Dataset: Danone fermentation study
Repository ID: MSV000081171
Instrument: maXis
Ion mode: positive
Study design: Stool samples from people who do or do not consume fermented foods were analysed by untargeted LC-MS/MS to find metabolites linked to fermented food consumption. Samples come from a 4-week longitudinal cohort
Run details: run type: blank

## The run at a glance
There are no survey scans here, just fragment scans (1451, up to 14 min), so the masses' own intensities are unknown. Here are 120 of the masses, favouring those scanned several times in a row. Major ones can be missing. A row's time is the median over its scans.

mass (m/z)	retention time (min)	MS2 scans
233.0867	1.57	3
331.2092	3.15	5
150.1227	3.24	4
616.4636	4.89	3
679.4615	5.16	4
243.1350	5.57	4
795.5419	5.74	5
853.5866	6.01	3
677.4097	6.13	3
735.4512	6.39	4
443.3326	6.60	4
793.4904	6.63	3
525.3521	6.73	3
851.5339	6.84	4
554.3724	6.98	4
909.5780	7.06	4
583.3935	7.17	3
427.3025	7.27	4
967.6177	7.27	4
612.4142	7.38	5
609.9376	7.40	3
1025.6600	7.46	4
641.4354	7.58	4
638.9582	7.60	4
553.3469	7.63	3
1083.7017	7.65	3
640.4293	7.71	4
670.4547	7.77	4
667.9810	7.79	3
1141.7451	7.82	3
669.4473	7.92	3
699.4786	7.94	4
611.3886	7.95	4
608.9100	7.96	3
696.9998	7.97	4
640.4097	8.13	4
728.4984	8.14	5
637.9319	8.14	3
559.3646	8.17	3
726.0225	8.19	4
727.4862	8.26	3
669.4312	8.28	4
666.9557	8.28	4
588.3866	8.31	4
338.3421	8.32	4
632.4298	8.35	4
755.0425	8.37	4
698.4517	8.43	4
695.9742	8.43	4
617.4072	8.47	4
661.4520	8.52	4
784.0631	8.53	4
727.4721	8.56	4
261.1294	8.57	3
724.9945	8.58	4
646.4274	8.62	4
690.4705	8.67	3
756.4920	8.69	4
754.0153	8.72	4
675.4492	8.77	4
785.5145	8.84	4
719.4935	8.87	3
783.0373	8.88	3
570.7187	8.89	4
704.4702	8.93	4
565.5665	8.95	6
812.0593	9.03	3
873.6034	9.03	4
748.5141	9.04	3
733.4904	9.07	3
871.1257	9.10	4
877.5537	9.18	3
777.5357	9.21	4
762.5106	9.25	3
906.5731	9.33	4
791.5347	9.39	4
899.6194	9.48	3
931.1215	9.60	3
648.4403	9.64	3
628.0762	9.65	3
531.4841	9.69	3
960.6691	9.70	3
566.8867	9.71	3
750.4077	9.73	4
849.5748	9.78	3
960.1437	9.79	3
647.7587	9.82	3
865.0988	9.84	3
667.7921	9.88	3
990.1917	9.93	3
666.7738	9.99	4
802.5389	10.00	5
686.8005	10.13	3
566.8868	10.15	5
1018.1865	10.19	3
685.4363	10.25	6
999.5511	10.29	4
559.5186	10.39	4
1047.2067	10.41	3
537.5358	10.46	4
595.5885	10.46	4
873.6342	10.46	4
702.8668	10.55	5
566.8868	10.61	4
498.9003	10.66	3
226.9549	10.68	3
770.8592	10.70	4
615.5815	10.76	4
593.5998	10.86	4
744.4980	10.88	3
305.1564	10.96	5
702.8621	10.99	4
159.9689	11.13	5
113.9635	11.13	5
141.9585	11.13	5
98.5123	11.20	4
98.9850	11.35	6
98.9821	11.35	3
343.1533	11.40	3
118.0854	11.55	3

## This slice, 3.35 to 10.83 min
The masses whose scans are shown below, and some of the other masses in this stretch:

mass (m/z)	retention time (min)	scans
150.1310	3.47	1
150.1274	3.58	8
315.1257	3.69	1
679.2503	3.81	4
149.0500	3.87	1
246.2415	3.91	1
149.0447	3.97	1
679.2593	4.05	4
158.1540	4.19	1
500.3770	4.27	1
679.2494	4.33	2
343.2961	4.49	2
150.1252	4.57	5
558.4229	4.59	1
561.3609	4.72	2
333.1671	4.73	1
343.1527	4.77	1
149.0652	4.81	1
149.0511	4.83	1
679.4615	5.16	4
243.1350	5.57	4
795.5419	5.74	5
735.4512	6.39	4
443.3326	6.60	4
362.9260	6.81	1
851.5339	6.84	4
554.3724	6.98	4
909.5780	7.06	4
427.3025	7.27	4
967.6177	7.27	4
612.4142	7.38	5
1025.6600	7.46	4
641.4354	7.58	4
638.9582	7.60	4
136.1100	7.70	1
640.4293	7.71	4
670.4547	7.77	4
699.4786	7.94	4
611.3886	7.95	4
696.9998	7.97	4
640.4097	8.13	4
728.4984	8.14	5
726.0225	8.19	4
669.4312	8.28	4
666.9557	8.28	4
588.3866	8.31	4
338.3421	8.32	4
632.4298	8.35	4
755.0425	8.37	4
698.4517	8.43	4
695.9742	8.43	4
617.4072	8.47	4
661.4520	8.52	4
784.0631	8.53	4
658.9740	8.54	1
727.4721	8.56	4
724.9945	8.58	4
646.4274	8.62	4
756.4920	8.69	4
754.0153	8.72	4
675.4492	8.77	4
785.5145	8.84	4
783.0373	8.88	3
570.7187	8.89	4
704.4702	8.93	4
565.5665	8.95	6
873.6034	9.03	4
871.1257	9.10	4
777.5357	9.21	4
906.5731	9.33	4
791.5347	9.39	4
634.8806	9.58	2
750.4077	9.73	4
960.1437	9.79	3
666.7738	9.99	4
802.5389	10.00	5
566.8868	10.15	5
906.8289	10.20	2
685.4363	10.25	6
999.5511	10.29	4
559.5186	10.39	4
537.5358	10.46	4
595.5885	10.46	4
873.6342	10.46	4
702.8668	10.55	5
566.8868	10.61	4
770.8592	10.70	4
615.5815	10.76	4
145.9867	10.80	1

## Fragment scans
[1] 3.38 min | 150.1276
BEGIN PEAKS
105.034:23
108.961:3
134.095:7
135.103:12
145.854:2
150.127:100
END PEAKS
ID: Composition C10H16N+; not identified further.

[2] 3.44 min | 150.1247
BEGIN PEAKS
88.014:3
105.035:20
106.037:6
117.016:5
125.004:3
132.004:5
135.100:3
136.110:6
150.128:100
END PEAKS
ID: Ion formula probably C10H16N+.

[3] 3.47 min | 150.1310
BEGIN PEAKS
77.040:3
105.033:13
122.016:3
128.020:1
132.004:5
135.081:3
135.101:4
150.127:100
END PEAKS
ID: No annotation.

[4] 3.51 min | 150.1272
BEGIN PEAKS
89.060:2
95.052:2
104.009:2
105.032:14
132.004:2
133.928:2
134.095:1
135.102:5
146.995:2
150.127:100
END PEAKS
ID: Ion formula probably C10H16N+.

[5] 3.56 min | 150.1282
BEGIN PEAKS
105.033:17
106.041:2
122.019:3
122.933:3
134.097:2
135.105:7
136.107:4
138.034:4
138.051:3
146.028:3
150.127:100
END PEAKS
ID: Ion formula probably C10H16N+.

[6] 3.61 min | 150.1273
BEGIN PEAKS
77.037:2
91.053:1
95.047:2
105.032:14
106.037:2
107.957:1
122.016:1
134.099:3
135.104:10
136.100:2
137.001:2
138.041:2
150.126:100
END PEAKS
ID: Ion formula probably C10H16N+. This scan alone may not settle the call.

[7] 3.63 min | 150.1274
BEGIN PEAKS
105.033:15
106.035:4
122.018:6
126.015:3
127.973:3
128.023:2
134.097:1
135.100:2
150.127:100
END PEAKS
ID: Ion formula probably C10H16N+. This scan alone may not settle the call.

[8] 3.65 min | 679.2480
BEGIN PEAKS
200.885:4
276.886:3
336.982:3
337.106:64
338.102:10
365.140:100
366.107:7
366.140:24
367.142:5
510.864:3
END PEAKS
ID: Ion formula probably C35H35N8O5S+. This scan alone may not settle the call. Estimated probability 0.69.
Candidates for C35H34N8O5S [M+H]+, with the chance of each: 0.19 [C-]#[N+]C(=Cc1cc2c(s1)-c1ccc(N(C)CCOC(=O)NCc3ccc(COc4nc(N)nc5nc[nH]c45)cc3)cc1C2(C)C)C(=O)OC; 0.11 COC(=O)C(C#N)=Cc1cc2c(s1)-c1ccc(N(C)CCOC(=O)NCc3ccc(COc4nc(N)nc5nc[nH]c45)cc3)cc1C2(C)C; 0.70 none of these

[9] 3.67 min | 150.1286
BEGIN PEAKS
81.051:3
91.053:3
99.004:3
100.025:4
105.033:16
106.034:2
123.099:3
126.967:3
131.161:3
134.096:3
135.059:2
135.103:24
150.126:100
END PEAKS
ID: Ion formula probably C10H16N+. This scan alone may not settle the call.

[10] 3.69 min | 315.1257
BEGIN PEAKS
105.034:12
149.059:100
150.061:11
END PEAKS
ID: Ion formula probably C19H20KN2+. This ion alone may not settle the call. Estimated probability 0.62.

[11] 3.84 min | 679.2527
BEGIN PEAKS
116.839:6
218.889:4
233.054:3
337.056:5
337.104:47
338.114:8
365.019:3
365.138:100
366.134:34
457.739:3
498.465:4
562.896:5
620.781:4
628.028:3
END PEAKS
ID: Tentative formulas, best first: C26H44N2NaO17+, score 0.10.

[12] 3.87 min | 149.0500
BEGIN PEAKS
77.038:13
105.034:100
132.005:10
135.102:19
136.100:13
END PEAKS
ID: No confident match or formula.

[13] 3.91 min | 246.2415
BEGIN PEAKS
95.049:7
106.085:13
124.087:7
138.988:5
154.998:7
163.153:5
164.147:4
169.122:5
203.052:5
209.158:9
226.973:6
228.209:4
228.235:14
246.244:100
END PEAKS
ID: Composition C14H32NO2+; not identified further. This scan alone may not settle the call.

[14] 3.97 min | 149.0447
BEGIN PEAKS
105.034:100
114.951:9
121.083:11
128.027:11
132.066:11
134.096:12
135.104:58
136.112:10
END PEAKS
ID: No annotation.

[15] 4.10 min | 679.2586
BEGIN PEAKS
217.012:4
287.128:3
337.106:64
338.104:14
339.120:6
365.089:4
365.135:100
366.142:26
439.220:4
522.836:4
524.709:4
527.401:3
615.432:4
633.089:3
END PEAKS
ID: Tentative formulas, best first: C27H44N4O14P+, score 0.09.

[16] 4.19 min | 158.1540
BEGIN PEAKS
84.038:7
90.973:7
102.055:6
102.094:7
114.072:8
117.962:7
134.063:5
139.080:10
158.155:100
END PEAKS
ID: Ion formula probably C9H20NO+.

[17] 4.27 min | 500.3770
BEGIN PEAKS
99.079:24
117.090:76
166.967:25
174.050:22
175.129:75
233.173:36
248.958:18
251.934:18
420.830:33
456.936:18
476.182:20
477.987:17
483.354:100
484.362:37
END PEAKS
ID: Composition C24H54NO9+; not identified further. This scan alone may not settle the call.

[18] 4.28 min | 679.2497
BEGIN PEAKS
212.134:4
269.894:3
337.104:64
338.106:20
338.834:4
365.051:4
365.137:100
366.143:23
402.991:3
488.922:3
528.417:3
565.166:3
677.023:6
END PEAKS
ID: Tentative formulas, best first: C35H39N2O12+, score 0.10.

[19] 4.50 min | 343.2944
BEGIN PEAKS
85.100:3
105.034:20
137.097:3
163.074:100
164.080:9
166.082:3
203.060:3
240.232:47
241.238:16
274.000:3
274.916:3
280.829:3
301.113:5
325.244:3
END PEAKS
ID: Ion formula probably C19H39N2O3+. This scan alone may not settle the call. Some main peaks are unassigned, so the spectrum may be mixed.

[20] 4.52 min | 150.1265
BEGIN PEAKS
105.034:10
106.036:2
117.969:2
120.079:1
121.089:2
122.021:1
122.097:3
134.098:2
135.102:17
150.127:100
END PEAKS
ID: Fragments with one fitting formula: 135.102 C6H15O3+, 122.097 C8H12N+.

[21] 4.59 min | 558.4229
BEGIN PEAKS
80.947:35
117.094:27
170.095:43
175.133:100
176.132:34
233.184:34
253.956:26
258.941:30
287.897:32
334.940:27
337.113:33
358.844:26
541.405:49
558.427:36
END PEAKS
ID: Ion formula probably C27H60NO10+. This scan alone may not settle the call. Some main peaks are unassigned, so the spectrum may be mixed.

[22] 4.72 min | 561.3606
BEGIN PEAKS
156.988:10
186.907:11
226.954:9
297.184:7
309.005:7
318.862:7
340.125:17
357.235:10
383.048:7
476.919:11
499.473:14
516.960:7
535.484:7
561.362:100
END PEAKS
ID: Ion formula probably C25H49N6O8+.

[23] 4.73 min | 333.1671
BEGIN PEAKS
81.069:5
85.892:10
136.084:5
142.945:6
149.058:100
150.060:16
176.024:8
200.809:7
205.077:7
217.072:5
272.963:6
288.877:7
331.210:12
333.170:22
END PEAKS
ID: Ion formula probably C17H26NaO5+. This ion alone may not settle the call.

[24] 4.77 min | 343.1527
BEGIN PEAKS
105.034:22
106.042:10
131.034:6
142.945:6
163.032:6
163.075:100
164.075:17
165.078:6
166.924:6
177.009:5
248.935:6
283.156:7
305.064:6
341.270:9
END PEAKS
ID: [M+H]+ of C20H22O5; best candidate, uncertain: Di(propylene glycol) dibenzoate, CC(COCC(C)OC(=O)c1ccccc1)OC(=O)c1ccccc1. This scan alone may not settle the call. Estimated probability 0.55.
Candidates for C20H22O5 [M+H]+, with the chance of each: 0.55 Di(propylene glycol) dibenzoate, CC(COCC(C)OC(=O)c1ccccc1)OC(=O)c1ccccc1; 0.07 2-(2-benzoyloxypropoxy)propyl benzoate, CC(COC(=O)c1ccccc1)OCC(C)OC(=O)c1ccccc1; 0.05 3-(3-benzoyloxypropoxy)propyl benzoate, O=C(OCCCOCCCOC(=O)c1ccccc1)c1ccccc1; 0.33 none of these
Assigned peaks: m/z 163.075 C10H11O2+; m/z 131.034 C5H7O4+; m/z 105.034 C7H5O+

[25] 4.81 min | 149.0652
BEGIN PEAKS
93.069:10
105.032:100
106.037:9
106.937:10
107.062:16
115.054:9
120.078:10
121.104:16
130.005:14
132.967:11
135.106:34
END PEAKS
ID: Unknown.

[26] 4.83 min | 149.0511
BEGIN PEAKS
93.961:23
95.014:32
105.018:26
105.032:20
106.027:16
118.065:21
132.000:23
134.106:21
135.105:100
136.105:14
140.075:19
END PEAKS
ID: Not annotated.

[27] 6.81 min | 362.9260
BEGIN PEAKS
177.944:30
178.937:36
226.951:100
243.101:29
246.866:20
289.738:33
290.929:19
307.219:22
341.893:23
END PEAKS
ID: Reads as salt cluster ion. Estimated probability 0.65.

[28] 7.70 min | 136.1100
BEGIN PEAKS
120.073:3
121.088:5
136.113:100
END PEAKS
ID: Ion formula probably C9H14N+. Estimated probability 0.80.
Assigned peaks: m/z 136.113 C9H14N+ (precursor); m/z 121.088 C8H11N+•

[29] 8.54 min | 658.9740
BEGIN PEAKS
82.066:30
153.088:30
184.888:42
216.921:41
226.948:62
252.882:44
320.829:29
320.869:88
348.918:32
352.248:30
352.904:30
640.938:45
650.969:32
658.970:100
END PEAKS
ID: Reads as inorganic or metal-containing ion. Estimated probability 0.65.

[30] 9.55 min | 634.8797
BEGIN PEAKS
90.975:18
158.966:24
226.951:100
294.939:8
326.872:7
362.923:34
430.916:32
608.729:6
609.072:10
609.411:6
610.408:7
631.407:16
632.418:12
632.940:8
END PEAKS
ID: Reads as salt cluster ion. Estimated probability 0.80.

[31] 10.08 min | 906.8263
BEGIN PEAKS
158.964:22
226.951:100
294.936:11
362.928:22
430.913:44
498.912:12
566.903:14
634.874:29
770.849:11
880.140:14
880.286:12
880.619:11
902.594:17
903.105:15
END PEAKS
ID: No annotation.

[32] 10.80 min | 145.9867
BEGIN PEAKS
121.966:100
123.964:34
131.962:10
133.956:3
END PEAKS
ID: Reads as inorganic or metal-containing ion. Estimated probability 0.80.

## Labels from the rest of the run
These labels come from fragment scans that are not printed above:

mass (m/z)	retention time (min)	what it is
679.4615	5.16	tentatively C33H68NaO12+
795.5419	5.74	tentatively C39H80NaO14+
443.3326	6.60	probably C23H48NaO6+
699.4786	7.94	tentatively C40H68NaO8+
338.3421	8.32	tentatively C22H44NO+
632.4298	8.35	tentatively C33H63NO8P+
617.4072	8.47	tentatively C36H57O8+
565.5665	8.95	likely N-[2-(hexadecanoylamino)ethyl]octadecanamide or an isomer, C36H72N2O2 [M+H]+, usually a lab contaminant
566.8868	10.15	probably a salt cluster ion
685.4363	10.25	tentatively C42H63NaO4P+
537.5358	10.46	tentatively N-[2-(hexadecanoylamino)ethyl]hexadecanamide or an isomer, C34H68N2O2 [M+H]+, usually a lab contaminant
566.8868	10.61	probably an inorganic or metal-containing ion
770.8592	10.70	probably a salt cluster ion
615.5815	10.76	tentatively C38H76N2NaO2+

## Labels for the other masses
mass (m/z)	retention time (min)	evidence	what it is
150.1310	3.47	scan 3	unknown
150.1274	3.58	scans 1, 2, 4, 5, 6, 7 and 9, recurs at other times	probably C10H16N+ (perhaps background, or a peak's tail)
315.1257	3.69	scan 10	tentatively C19H20KN2+
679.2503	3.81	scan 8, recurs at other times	tentatively C35H35N8O5S+ (perhaps background, or a peak's tail)
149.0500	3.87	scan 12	unknown
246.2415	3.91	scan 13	probably C14H32NO2+
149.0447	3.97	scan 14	unknown
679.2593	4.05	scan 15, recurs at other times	unknown (perhaps background, or a peak's tail)
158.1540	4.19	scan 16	tentatively C9H20NO+
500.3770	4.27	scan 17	probably C24H54NO9+
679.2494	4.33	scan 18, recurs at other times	unknown (perhaps background, or a peak's tail)
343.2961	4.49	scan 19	tentatively C19H39N2O3+ (the spectrum may be mixed)
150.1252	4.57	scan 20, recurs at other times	unknown (perhaps background, or a peak's tail)
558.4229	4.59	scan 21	tentatively C27H60NO10+ (the spectrum may be mixed)
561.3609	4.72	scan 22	tentatively C25H49N6O8+
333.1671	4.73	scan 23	tentatively C17H26NaO5+
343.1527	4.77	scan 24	tentatively Di(propylene glycol) dibenzoate, C20H22O5 [M+H]+, usually a lab contaminant
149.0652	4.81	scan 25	unknown
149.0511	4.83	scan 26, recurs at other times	unknown (perhaps background, or a peak's tail)
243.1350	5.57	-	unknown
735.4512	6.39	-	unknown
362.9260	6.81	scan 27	probably a salt cluster ion
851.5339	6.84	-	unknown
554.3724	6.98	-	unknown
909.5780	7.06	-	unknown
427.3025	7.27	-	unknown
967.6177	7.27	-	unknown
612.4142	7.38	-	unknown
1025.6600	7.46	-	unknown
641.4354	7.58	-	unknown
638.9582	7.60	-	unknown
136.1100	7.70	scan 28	tentatively C9H14N+
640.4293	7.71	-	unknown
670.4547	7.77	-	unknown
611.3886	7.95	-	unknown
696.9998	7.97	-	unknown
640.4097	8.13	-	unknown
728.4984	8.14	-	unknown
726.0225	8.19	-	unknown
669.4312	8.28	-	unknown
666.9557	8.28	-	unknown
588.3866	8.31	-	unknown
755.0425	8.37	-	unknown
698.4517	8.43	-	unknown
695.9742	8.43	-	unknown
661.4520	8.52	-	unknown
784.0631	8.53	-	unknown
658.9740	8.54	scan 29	probably an inorganic or metal-containing ion
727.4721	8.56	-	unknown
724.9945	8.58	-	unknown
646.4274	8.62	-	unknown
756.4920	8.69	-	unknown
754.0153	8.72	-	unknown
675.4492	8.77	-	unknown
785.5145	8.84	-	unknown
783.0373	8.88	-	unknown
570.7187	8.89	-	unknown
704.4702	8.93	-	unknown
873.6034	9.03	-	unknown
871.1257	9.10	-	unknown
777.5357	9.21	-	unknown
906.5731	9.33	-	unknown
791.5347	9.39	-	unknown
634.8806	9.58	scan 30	probably a salt cluster ion
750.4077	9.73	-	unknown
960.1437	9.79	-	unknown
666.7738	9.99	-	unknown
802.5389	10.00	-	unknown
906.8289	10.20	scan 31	unknown
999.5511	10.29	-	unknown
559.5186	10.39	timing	probably [M+Na]+ of the molecule that gives 537.5358 (tentatively N-[2-(hexadecanoylamino)ethyl]hexadecanamide or an isomer), usually a lab contaminant
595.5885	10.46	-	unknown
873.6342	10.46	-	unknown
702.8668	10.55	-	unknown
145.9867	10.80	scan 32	probably an inorganic or metal-containing ion

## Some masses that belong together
- At 10.46 min, 2 masses probably come from one molecule, tentatively N-[2-(hexadecanoylamino)ethyl]hexadecanamide or an isomer (C34H68N2O2), usually a lab contaminant: 537.5358 [M+H]+ and 559.5186 [M+Na]+.